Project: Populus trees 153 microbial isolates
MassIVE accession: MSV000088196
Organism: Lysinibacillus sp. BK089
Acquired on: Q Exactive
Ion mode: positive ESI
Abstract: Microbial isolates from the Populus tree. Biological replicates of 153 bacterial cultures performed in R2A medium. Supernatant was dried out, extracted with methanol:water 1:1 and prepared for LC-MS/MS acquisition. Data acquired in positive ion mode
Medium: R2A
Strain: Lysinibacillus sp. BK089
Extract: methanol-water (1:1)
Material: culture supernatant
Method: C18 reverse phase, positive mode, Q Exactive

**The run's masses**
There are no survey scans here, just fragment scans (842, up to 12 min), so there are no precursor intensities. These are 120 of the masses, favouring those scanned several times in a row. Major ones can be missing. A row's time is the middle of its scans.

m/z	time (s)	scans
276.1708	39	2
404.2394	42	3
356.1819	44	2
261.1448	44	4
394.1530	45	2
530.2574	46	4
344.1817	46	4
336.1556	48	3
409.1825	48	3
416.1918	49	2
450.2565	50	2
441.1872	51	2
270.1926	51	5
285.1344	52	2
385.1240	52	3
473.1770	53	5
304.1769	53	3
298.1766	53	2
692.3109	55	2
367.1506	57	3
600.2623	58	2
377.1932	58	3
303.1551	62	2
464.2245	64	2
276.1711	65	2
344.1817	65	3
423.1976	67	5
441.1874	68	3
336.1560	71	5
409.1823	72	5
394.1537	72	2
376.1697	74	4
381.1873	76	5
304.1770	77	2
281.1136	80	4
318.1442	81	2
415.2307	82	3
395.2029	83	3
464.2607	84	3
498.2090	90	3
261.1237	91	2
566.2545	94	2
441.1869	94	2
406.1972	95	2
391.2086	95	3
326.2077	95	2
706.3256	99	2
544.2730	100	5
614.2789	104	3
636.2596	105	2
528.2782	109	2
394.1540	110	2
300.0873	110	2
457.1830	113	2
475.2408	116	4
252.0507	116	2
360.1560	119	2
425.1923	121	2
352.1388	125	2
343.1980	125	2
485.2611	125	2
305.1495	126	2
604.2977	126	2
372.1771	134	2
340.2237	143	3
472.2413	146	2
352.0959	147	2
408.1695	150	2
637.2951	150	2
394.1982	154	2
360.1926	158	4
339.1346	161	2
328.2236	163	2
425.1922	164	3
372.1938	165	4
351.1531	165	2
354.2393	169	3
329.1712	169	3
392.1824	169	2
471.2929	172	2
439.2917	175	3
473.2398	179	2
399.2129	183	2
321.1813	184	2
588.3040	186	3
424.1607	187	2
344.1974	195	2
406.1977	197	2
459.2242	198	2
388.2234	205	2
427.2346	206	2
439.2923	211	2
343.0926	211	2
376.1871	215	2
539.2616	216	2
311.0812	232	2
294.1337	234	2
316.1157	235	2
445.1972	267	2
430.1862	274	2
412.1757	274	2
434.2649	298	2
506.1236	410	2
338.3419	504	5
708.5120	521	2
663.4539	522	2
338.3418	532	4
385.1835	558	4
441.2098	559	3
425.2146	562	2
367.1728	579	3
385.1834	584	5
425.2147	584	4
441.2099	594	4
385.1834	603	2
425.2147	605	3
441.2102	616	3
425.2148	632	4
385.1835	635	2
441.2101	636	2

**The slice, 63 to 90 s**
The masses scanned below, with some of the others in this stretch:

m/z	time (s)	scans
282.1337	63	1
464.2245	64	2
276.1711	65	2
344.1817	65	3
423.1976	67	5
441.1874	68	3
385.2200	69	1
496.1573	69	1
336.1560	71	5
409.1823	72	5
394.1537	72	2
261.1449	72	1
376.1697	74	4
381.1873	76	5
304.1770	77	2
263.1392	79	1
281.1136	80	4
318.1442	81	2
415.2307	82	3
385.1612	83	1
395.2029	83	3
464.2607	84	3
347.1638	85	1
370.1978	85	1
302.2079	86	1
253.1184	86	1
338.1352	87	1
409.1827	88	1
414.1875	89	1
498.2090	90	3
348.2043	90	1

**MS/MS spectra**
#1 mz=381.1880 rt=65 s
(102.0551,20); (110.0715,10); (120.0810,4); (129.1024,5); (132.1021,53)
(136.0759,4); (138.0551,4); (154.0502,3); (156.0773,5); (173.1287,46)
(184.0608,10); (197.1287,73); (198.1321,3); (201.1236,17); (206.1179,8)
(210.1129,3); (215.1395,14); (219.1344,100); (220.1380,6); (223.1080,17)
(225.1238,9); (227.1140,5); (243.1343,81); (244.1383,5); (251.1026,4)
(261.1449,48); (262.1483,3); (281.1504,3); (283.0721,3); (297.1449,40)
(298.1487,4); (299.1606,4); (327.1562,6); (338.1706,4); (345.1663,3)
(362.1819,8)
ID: Ion C15H29N2O9+, likely [M+H]+ of C15H28N2O9; structure open. (p = 0.88).
Assigned peaks: 327.1562: C15H23N2O6+; 297.1449: C14H21N2O5+; 261.1449: C11H21N2O5+; 243.1343: C11H19N2O4+; 219.1344: C9H19N2O4+; 215.1395: C10H19N2O3+; 206.1179: C12H16NO2+; 201.1236: C9H17N2O3+; 197.1287: C10H17N2O2+; 184.0608: C8H10NO4+; 173.1287: C8H17N2O2+; 136.0759: C8H10NO+; 132.1021: C6H14NO2+; 102.0551: C4H8NO2+

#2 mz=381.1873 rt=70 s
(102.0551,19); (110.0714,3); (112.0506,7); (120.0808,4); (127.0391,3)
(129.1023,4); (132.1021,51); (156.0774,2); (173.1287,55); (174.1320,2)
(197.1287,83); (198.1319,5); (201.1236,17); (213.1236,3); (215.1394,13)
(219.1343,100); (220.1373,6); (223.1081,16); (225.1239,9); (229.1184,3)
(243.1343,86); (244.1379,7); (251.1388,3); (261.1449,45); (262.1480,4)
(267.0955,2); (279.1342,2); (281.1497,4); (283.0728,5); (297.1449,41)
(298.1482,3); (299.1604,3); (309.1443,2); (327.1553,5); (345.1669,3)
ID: Ion C15H29N2O9+, likely [M+H]+ of C15H28N2O9; structure open. (p = 0.89).
Assigned peaks: 327.1553: C15H23N2O6+; 297.1449: C14H21N2O5+; 261.1449: C11H21N2O5+; 243.1343: C11H19N2O4+; 219.1343: C9H19N2O4+; 215.1394: C10H19N2O3+; 201.1236: C9H17N2O3+; 197.1287: C10H17N2O2+; 173.1287: C8H17N2O2+; 132.1021: C6H14NO2+; 102.0551: C4H8NO2+

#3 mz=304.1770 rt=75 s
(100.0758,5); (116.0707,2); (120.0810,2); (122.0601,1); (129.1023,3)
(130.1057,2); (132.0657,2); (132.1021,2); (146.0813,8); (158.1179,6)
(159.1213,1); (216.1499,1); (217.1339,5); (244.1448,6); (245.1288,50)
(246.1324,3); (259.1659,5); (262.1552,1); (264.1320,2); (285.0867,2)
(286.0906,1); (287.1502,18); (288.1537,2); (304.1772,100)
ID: Tentatively N=C(N)NCCCC1NC(=O)C(Cc2ccccc2)NC1=O or a related isomer (C15H21N5O2, [M+H]+). (p = 0.64).
Assigned peaks: 304.1772: precursor; 287.1502: C15H19N4O2+; 245.1288: C14H17N2O2+; 244.1448: C14H18N3O+; 217.1339: C13H17N2O+; 158.1179: C8H16NO2+; 132.1021: C6H14NO2+; 100.0758: C5H10NO+

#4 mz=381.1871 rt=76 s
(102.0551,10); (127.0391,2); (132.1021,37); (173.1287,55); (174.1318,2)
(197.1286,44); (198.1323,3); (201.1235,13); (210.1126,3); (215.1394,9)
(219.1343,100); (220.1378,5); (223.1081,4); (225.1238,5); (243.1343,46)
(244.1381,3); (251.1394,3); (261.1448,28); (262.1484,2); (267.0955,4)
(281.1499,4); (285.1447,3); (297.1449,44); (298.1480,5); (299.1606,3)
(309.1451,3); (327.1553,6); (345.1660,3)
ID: Ion C15H29N2O9+, likely [M+H]+ of C15H28N2O9; structure open. (p = 0.90).
Assigned peaks: 327.1553: C15H23N2O6+; 297.1449: C14H21N2O5+; 281.1499: C14H21N2O4+; 261.1448: C11H21N2O5+; 243.1343: C11H19N2O4+; 219.1343: C9H19N2O4+; 215.1394: C10H19N2O3+; 201.1235: C9H17N2O3+; 197.1286: C10H17N2O2+; 173.1287: C8H17N2O2+; 132.1021: C6H14NO2+; 102.0551: C4H8NO2+

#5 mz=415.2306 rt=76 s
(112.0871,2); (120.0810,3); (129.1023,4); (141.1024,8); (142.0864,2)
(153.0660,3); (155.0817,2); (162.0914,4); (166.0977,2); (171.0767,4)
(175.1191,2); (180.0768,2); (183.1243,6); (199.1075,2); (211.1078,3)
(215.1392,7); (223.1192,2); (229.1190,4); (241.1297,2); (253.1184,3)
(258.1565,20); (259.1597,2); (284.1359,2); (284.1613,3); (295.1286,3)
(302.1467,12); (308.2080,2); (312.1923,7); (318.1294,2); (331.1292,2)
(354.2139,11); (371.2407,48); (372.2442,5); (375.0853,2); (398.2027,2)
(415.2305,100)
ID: Losses from the precursor: CO2 to 371.2407. Fragments with one fitting formula: 171.0767 C7H11N2O3+, 153.0660 C7H9N2O2+, 142.0864 C7H12NO2+, 141.1024 C7H13N2O+. Candidate ion formulas, none certain: C17H31N6O6+ 0.48.

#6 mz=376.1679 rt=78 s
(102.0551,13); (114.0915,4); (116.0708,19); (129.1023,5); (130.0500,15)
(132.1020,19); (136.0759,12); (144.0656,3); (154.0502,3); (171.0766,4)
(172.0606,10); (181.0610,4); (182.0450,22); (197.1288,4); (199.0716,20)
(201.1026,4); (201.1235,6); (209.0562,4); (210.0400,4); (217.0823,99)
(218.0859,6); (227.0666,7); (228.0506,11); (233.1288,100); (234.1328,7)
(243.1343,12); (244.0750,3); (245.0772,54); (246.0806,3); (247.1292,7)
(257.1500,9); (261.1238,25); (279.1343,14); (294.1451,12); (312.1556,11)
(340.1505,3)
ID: Fragments with one fitting formula: 172.0606 C7H10NO4+, 136.0759 C8H10NO+, 132.1020 C6H14NO2+, 130.0500 C5H8NO3+, 116.0708 C5H10NO2+, 102.0551 C4H8NO2+.

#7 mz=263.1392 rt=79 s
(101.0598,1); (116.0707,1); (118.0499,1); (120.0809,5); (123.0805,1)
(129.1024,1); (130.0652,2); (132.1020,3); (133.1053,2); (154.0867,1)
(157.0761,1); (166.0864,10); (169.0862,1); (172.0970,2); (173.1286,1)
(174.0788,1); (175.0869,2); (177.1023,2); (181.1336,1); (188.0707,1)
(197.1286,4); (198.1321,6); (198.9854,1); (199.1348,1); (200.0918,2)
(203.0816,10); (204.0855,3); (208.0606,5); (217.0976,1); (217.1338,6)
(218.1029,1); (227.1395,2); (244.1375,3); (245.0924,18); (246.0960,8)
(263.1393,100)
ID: Best ion formula, uncertain: C14H19N2O3+.

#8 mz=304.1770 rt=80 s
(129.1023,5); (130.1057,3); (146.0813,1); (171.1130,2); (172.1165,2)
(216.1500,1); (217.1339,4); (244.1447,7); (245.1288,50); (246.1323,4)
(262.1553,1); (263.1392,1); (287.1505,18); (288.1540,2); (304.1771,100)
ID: Tentatively N=C(N)NCCCC1NC(=O)C(Cc2ccccc2)NC1=O or a related isomer (C15H21N5O2, [M+H]+). (p = 0.65).
Assigned peaks: 304.1771: precursor; 287.1505: C15H19N4O2+; 245.1288: C14H17N2O2+; 244.1447: C14H18N3O+; 217.1339: C13H17N2O+

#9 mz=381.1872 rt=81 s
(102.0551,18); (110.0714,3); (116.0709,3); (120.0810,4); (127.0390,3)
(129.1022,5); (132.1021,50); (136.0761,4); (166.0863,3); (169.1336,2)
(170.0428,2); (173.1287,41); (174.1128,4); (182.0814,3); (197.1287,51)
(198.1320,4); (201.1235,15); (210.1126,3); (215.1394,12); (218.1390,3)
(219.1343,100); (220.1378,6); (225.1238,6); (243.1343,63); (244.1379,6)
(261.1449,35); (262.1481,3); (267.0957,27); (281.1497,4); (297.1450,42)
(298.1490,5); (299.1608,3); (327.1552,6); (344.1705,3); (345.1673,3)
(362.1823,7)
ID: Ion C15H29N2O9+, likely [M+H]+ of C15H28N2O9; structure open. (p = 0.89).
Assigned peaks: 327.1552: C15H23N2O6+; 297.1450: C14H21N2O5+; 261.1449: C11H21N2O5+; 243.1343: C11H19N2O4+; 219.1343: C9H19N2O4+; 215.1394: C10H19N2O3+; 201.1235: C9H17N2O3+; 197.1287: C10H17N2O2+; 173.1287: C8H17N2O2+; 136.0761: C8H10NO+; 132.1021: C6H14NO2+; 102.0551: C4H8NO2+

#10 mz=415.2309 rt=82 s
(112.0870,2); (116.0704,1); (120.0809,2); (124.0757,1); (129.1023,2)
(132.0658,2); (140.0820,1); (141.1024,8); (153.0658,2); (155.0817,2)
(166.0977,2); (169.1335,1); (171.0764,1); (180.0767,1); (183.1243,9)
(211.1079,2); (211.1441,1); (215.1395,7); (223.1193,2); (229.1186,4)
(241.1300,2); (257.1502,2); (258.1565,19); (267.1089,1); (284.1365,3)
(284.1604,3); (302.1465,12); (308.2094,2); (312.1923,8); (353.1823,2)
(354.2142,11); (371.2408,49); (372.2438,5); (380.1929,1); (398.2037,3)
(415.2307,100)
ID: Losses from the precursor: CO2 to 371.2408. Fragments with one fitting formula: 141.1024 C7H13N2O+. Candidate ion formulas, none certain: C17H31N6O6+ 0.34.

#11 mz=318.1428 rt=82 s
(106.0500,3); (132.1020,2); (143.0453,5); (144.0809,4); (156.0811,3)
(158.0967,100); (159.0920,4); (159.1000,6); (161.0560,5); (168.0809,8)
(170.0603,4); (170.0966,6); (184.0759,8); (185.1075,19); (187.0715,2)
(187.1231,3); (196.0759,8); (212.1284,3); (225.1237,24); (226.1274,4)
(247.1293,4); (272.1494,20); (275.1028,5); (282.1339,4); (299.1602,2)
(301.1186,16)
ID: Fragments with one fitting formula: 158.0967 C11H12N+, 143.0453 C5H7N2O3+. Candidate ion formulas, none certain: C14H21N3NaO4+ 0.35.

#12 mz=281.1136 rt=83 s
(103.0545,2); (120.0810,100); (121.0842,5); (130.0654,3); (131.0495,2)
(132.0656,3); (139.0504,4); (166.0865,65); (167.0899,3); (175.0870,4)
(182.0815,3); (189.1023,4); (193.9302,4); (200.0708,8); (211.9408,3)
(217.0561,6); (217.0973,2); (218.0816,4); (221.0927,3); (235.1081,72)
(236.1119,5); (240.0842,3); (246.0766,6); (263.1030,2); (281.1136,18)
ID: [M+H]+ of C13H16N2O5. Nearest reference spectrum Asp-Phe, NC(CC(=O)O)C(O)=NC(Cc1ccccc1)C(=O)O; the fit is partial, so an isomer is as likely.
Assigned peaks: 281.1136: precursor; 246.0766: C13H12NO4+; 235.1081: C12H15N2O3+; 221.0927: C11H13N2O3+; 217.0973: C12H13N2O2+; 200.0708: C12H10NO2+; 175.0870: C10H11N2O+; 166.0865: C9H12NO2+; 131.0495: C9H7O+; 130.0654: C9H8N+; 103.0545: C8H7+

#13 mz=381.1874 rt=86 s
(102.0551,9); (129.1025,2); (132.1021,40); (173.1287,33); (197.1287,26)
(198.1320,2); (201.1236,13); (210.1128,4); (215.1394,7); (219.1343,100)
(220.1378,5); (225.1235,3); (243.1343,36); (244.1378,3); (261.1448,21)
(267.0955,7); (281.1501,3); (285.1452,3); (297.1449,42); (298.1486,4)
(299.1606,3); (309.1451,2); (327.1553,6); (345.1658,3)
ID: Ion C15H29N2O9+, likely [M+H]+ of C15H28N2O9; structure open. (p = 0.89). Likely class: Carboxylic acids and derivatives.
Assigned peaks: 327.1553: C15H23N2O6+; 297.1449: C14H21N2O5+; 261.1448: C11H21N2O5+; 243.1343: C11H19N2O4+; 219.1343: C9H19N2O4+; 215.1394: C10H19N2O3+; 201.1236: C9H17N2O3+; 197.1287: C10H17N2O2+; 173.1287: C8H17N2O2+; 132.1021: C6H14NO2+; 102.0551: C4H8NO2+

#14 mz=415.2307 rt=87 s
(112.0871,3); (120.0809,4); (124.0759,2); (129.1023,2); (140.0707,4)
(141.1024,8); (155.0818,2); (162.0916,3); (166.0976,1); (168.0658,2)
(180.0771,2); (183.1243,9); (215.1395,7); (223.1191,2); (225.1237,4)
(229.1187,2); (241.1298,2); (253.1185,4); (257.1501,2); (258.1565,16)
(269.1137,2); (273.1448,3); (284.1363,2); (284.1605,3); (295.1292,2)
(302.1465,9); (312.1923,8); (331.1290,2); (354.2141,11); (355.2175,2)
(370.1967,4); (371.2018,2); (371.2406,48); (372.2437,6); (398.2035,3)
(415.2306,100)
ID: Losses from the precursor: CO2 to 371.2406. Fragments with one fitting formula: 168.0658 C8H10NO3+, 141.1024 C7H13N2O+, 140.0707 C7H10NO2+, 112.0871 C5H10N3+. Candidate ion formulas, none certain: C17H31N6O6+ 0.48.

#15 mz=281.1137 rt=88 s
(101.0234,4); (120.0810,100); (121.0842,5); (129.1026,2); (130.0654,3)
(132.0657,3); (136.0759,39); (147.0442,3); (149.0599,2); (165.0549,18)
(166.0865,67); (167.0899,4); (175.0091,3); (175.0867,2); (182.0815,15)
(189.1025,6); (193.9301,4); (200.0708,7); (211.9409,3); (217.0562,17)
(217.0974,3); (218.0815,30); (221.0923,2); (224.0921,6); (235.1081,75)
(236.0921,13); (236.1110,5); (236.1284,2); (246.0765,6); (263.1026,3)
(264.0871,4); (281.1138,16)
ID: Likely Asp-Phe, NC(CC(=O)O)C(=O)NC(Cc1ccccc1)C(=O)O or a close isomer (C13H16N2O5, [M+H]+). (p = 0.82).
Assigned peaks: 281.1138: precursor; 246.0765: C13H12NO4+; 236.0921: C12H14NO4+; 235.1081: C12H15N2O3+; 224.0921: C11H14NO4+; 218.0815: C12H12NO3+; 200.0708: C12H10NO2+; 189.1025: C11H13N2O+; 182.0815: C9H12NO3+; 166.0865: C9H12NO2+; 165.0549: C9H9O3+; 136.0759: C8H10NO+; 101.0234: C4H5O3+

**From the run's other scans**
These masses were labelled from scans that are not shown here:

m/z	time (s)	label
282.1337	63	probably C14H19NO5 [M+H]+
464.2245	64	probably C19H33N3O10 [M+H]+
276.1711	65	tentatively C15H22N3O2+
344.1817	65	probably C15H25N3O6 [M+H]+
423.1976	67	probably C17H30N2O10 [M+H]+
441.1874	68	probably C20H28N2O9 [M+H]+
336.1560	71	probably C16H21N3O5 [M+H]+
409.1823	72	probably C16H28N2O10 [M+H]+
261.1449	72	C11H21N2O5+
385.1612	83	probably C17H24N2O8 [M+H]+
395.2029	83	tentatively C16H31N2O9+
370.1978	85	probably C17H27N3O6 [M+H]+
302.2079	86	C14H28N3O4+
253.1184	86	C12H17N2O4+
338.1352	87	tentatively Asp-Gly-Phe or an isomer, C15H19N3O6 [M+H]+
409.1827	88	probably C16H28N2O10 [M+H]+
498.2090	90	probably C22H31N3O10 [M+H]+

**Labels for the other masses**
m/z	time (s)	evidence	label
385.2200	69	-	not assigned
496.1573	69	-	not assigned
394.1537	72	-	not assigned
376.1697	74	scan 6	not assigned
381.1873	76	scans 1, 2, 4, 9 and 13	probably C15H28N2O9 [M+H]+
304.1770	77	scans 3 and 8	tentatively N=C(N)NCCCC1NC(=O)C(Cc2ccccc2)NC1=O or an isomer, C15H21N5O2 [M+H]+
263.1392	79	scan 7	tentatively C14H19N2O3+
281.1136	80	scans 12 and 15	likely Asp-Phe or an isomer, C13H16N2O5 [M+H]+
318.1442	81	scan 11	not assigned
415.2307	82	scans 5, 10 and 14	not assigned
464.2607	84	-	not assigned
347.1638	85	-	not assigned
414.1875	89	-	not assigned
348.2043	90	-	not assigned